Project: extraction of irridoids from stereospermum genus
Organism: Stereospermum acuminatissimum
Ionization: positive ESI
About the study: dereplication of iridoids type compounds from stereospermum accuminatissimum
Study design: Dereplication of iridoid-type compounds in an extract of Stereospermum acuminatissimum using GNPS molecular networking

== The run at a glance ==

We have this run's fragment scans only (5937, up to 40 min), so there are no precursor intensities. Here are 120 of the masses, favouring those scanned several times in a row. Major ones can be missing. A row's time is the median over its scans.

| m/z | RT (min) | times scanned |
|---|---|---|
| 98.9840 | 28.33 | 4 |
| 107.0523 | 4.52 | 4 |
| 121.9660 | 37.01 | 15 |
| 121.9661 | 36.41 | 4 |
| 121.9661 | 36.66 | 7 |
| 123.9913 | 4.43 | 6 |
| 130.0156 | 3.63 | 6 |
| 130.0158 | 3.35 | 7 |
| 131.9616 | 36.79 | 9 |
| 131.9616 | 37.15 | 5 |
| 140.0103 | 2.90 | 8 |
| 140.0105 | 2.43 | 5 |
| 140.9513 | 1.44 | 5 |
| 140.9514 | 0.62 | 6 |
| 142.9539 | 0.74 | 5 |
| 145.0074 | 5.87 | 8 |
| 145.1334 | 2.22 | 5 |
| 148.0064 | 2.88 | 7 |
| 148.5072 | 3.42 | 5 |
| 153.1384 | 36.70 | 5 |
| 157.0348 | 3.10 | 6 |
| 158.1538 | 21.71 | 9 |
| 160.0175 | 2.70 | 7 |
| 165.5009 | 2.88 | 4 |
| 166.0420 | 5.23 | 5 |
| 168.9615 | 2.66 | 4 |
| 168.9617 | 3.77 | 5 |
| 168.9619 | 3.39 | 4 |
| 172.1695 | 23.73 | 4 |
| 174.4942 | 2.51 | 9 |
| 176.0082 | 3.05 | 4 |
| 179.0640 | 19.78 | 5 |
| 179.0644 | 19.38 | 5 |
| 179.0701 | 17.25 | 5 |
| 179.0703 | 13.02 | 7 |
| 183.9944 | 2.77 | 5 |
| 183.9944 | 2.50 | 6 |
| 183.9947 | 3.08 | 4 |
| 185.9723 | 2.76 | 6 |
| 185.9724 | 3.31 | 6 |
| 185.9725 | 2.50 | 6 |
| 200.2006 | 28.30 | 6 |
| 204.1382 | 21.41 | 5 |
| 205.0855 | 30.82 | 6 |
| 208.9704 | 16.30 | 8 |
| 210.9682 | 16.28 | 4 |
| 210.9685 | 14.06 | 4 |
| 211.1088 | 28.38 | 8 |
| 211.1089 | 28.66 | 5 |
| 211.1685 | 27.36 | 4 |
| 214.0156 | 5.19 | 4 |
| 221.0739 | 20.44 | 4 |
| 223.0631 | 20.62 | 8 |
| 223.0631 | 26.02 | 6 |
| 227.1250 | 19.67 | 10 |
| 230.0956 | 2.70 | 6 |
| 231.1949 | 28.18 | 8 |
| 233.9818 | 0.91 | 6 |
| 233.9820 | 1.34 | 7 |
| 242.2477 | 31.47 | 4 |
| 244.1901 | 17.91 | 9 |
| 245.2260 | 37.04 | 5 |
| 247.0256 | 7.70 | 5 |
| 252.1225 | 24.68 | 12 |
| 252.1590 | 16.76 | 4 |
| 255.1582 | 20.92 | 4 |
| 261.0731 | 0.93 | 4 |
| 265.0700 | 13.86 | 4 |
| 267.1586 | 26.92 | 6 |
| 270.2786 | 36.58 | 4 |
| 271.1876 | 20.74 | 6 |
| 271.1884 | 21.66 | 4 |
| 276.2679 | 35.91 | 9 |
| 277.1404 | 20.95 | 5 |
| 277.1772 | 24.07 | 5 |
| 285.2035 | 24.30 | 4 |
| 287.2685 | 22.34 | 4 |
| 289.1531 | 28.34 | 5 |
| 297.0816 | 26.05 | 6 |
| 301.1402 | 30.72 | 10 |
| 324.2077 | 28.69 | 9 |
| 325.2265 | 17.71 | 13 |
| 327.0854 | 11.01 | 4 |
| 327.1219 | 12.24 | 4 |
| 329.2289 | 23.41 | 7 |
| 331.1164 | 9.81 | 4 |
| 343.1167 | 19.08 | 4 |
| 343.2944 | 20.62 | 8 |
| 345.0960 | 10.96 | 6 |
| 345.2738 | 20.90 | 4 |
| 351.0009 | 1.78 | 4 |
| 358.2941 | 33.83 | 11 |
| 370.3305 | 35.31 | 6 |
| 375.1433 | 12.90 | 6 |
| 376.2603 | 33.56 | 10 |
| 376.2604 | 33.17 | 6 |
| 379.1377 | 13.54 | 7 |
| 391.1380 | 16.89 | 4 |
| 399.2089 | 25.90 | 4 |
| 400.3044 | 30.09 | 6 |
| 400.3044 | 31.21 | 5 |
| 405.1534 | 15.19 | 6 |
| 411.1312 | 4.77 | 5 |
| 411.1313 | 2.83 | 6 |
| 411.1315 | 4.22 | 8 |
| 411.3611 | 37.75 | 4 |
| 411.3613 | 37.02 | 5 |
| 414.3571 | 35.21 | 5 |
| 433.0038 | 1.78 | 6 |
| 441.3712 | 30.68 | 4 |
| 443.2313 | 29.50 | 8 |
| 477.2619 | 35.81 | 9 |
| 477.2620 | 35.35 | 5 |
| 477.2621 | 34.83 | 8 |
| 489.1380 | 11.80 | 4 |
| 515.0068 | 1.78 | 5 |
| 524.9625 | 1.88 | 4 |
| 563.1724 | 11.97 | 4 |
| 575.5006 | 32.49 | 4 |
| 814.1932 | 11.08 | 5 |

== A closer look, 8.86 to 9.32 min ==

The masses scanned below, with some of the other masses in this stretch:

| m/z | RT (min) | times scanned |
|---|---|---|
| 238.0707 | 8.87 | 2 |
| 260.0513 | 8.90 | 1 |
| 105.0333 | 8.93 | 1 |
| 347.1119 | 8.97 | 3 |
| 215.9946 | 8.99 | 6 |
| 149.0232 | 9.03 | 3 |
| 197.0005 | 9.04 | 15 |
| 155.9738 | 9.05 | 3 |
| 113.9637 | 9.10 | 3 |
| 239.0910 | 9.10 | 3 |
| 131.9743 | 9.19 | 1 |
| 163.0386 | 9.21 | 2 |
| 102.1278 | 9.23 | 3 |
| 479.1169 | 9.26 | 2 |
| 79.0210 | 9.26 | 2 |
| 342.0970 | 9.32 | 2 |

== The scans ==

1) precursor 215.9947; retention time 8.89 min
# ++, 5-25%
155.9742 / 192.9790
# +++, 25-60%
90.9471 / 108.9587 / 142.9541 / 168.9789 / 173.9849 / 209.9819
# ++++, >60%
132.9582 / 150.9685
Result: Likely inorganic or metal-containing ion.

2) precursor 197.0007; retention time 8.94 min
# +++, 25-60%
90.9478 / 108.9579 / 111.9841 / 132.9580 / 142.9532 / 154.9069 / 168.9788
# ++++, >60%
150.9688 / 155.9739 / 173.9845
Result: Likely inorganic or metal-containing ion. A better scan would help confirm this.

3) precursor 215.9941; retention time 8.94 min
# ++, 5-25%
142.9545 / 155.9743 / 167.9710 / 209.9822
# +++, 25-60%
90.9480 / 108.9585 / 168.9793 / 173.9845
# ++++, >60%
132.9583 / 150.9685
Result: Likely inorganic or metal-containing ion.

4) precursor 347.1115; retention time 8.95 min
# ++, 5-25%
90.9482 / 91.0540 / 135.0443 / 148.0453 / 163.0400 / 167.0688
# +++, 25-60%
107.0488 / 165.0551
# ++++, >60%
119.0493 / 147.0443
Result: Likely formula C18H18O7 ([M+H]+, ion C18H19O7+). Likely class: Cinnamic acids and derivatives.
Peaks:
- 91.0540 C7H7+
- 107.0488 C7H7O+
- 119.0493 C8H7O+
- 135.0443 C8H7O2+
- 147.0443 C9H7O2+
- 163.0400 C9H7O3+
- 165.0551 C9H9O3+

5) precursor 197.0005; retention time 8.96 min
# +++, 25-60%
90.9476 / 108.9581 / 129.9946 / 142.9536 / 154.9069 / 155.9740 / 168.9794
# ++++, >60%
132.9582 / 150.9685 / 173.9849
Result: Likely inorganic or metal-containing ion.

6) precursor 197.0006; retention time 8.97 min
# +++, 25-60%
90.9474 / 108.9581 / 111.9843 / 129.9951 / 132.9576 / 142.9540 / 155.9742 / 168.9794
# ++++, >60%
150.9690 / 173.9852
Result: Likely inorganic or metal-containing ion.

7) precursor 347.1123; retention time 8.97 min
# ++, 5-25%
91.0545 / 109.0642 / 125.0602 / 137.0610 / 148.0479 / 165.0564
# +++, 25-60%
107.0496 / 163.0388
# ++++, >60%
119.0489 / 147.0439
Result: Tentative composition C18H19O7+.
Peaks:
- 91.0545 C7H7+
- 107.0496 C7H7O+
- 109.0642 C7H9O+
- 119.0489 C8H7O+
- 125.0602 C7H9O2+
- 147.0439 C9H7O2+
- 163.0388 C9H7O3+

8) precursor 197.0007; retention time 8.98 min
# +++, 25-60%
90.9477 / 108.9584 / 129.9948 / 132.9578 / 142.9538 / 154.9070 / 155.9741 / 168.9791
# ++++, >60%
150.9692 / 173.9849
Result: Likely inorganic or metal-containing ion.

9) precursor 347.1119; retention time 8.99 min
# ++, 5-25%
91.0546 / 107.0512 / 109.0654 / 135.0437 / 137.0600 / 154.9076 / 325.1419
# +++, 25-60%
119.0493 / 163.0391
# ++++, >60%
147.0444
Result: Tentative composition C18H19O7+. Likely class: Cinnamic acids and derivatives.
Peaks:
- 91.0546 C7H7+
- 109.0654 C7H9O+
- 119.0493 C8H7O+
- 135.0437 C8H7O2+
- 137.0600 C8H9O2+
- 147.0444 C9H7O2+
- 163.0391 C9H7O3+

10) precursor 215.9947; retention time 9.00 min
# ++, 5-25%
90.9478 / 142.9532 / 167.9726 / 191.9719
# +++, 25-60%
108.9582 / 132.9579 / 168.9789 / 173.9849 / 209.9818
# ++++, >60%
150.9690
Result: Likely inorganic or metal-containing ion.

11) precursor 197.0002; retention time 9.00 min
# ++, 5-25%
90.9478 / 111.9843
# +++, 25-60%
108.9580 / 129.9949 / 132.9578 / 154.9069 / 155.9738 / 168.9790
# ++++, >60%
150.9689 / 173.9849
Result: Likely inorganic or metal-containing ion.

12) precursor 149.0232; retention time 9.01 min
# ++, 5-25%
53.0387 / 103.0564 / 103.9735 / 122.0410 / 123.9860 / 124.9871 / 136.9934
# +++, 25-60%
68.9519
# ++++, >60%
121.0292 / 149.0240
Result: Tentative composition C8H5O3+.

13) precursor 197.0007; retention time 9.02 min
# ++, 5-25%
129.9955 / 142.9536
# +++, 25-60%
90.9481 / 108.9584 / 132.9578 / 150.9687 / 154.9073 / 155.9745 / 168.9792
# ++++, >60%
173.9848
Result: Likely inorganic or metal-containing ion.

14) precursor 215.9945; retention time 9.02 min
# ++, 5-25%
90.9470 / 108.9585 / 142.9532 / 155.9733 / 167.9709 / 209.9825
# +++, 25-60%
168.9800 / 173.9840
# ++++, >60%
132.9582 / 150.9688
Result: Likely inorganic or metal-containing ion.

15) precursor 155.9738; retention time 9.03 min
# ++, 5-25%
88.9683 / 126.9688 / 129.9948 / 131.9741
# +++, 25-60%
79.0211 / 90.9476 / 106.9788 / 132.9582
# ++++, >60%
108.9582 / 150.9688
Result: Likely inorganic or metal-containing ion.

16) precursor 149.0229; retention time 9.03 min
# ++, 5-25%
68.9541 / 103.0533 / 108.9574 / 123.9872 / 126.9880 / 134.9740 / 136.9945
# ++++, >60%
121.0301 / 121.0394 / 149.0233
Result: Tentative composition C8H5O3+. Much of the strong signal is not assigned to this ion.

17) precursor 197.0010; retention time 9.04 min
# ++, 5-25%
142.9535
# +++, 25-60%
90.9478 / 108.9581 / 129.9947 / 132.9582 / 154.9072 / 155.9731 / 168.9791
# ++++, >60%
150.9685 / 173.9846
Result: Likely inorganic or metal-containing ion.

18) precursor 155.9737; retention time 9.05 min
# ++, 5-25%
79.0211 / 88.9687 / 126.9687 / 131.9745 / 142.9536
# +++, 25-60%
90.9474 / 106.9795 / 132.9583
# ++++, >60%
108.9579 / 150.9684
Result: Likely inorganic or metal-containing ion.

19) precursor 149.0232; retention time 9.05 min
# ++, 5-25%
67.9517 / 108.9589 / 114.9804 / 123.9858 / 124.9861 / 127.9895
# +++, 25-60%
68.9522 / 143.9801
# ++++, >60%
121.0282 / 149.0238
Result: Tentative composition C8H5O3+. A better scan would help confirm this. Much of the strong signal is not assigned to this ion.

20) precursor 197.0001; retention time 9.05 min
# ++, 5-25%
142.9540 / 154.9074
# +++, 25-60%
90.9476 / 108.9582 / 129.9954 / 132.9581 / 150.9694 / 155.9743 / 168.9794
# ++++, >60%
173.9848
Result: Likely inorganic or metal-containing ion.

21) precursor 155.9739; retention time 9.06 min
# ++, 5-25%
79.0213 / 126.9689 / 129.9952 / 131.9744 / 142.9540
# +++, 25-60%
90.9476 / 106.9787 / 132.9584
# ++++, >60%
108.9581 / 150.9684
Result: Likely inorganic or metal-containing ion.

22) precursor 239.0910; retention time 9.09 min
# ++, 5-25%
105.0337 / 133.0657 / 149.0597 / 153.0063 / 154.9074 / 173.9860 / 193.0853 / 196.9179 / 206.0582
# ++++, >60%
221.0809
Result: Likely formula C12H14O5 ([M+H]+, ion C12H15O5+).
Peaks:
- 105.0337 C7H5O+
- 133.0657 C9H9O+
- 149.0597 C9H9O2+
- 193.0853 C11H13O3+
- 206.0582 C11H10O4+•
- 221.0809 C12H13O4+
Ranked candidates for C12H14O5 [M+H]+:
- 5% COc1cc2c(c(O)c1OC)C(=O)OC(C)C2
- 5% COc1cc2c(c(OC)c1O)C(=O)OC(C)C2 (in silico)
- 90% not listed

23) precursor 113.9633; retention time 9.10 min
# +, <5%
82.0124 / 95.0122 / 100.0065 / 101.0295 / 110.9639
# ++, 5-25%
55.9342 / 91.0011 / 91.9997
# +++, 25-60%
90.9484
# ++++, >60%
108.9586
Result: Likely inorganic or metal-containing ion.

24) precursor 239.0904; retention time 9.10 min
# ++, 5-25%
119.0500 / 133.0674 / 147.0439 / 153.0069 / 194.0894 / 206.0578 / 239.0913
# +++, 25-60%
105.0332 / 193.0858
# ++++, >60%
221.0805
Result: Composition C12H15O5+; not identified further.
Peaks:
- 105.0332 C7H5O+
- 119.0500 C8H7O+
- 147.0439 C9H7O2+
- 193.0858 C11H13O3+
- 206.0578 C11H10O4+•
- 221.0805 C12H13O4+
- 239.0913 C12H15O5+ (precursor)

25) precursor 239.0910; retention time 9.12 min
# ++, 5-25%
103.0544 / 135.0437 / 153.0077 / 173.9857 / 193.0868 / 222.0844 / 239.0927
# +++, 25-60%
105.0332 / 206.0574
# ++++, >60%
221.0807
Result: Composition C12H15O5+; not identified further.
Peaks:
- 103.0544 C8H7+
- 105.0332 C7H5O+
- 135.0437 C8H7O2+
- 193.0868 C11H13O3+
- 206.0574 C11H10O4+•
- 221.0807 C12H13O4+
- 239.0927 C12H15O5+ (precursor)

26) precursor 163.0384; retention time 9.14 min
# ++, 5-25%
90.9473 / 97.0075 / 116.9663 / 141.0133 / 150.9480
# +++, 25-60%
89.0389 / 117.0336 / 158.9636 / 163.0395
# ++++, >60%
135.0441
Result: Composition C9H7O3+; not identified further.

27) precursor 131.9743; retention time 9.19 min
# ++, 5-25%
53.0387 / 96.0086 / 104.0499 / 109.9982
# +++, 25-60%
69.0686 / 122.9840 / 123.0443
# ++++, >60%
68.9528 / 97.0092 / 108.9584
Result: No annotation.

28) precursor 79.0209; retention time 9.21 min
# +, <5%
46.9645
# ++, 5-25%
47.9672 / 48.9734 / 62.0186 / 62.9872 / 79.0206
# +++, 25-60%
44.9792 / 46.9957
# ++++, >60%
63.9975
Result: Composition C2H7OS+; not identified further. Likely class: Sulfoxides.
Peaks:
- 44.9792 CHS+
- 46.9957 CH3S+
- 48.9734 HOS+
- 79.0206 C2H7OS+ (precursor)

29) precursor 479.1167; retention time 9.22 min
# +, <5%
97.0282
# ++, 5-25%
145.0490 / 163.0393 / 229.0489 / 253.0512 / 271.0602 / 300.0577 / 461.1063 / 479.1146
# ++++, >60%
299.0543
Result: Composition C22H23O12+; not identified further.
Peaks:
- 97.0282 C5H5O2+
- 145.0490 C6H9O4+
- 163.0393 C9H7O3+
- 229.0489 C13H9O4+
- 271.0602 C15H11O5+
- 299.0543 C16H11O6+
- 461.1063 C22H21O11+
- 479.1146 C22H23O12+ (precursor)

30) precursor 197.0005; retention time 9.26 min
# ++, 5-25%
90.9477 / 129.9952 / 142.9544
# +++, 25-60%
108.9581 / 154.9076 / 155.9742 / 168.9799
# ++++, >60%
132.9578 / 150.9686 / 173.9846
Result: Likely inorganic or metal-containing ion.

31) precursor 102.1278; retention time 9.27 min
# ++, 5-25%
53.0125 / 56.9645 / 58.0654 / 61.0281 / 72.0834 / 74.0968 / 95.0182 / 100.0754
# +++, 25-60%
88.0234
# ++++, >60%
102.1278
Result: Tentative composition C6H16N+. The call may need more than this one scan.

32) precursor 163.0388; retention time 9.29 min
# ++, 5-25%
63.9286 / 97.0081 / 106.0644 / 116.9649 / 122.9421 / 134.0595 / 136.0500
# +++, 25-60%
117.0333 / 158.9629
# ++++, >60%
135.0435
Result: Tentative composition C9H7O3+. Much of the strong signal is not assigned to this ion.

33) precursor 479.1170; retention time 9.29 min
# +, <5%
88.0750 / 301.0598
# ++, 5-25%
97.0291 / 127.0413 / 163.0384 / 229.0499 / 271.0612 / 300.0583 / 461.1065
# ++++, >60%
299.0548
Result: Composition C22H23O12+; not identified further.
Peaks:
- 97.0291 C5H5O2+
- 163.0384 C9H7O3+
- 229.0499 C13H9O4+
- 299.0548 C16H11O6+
- 461.1065 C22H21O11+

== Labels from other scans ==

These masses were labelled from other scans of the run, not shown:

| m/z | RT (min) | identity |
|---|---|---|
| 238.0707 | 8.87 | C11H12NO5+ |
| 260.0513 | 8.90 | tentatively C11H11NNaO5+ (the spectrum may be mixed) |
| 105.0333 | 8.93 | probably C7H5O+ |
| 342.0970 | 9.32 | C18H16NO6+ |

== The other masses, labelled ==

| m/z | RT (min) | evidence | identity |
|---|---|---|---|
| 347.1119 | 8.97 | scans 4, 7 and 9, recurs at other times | probably C18H18O7 [M+H]+ (perhaps background, or a peak's tail) |
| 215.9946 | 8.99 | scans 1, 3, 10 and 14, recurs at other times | probably an inorganic or metal-containing ion (perhaps background, or a peak's tail) |
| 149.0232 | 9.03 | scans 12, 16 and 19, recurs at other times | tentatively C8H5O3+ (perhaps background, or a peak's tail) |
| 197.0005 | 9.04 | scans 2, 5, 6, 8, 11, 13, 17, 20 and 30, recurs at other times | probably an inorganic or metal-containing ion (perhaps background, or a peak's tail) |
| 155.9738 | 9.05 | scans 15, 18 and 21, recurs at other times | probably an inorganic or metal-containing ion (perhaps background, or a peak's tail) |
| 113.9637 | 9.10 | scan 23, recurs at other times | probably an inorganic or metal-containing ion (perhaps background, or a peak's tail) |
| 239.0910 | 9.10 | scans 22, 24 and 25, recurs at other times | probably C12H14O5 [M+H]+ (perhaps background, or a peak's tail) |
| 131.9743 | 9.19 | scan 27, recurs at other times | unlabelled (perhaps background, or a peak's tail) |
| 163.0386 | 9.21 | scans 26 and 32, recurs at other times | probably C9H7O3+ (perhaps background, or a peak's tail) |
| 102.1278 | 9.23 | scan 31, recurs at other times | tentatively C6H16N+ (perhaps background, or a peak's tail) |
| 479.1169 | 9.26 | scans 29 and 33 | C22H23O12+ |
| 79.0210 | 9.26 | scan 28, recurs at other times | C2H7OS+ (perhaps background, or a peak's tail) |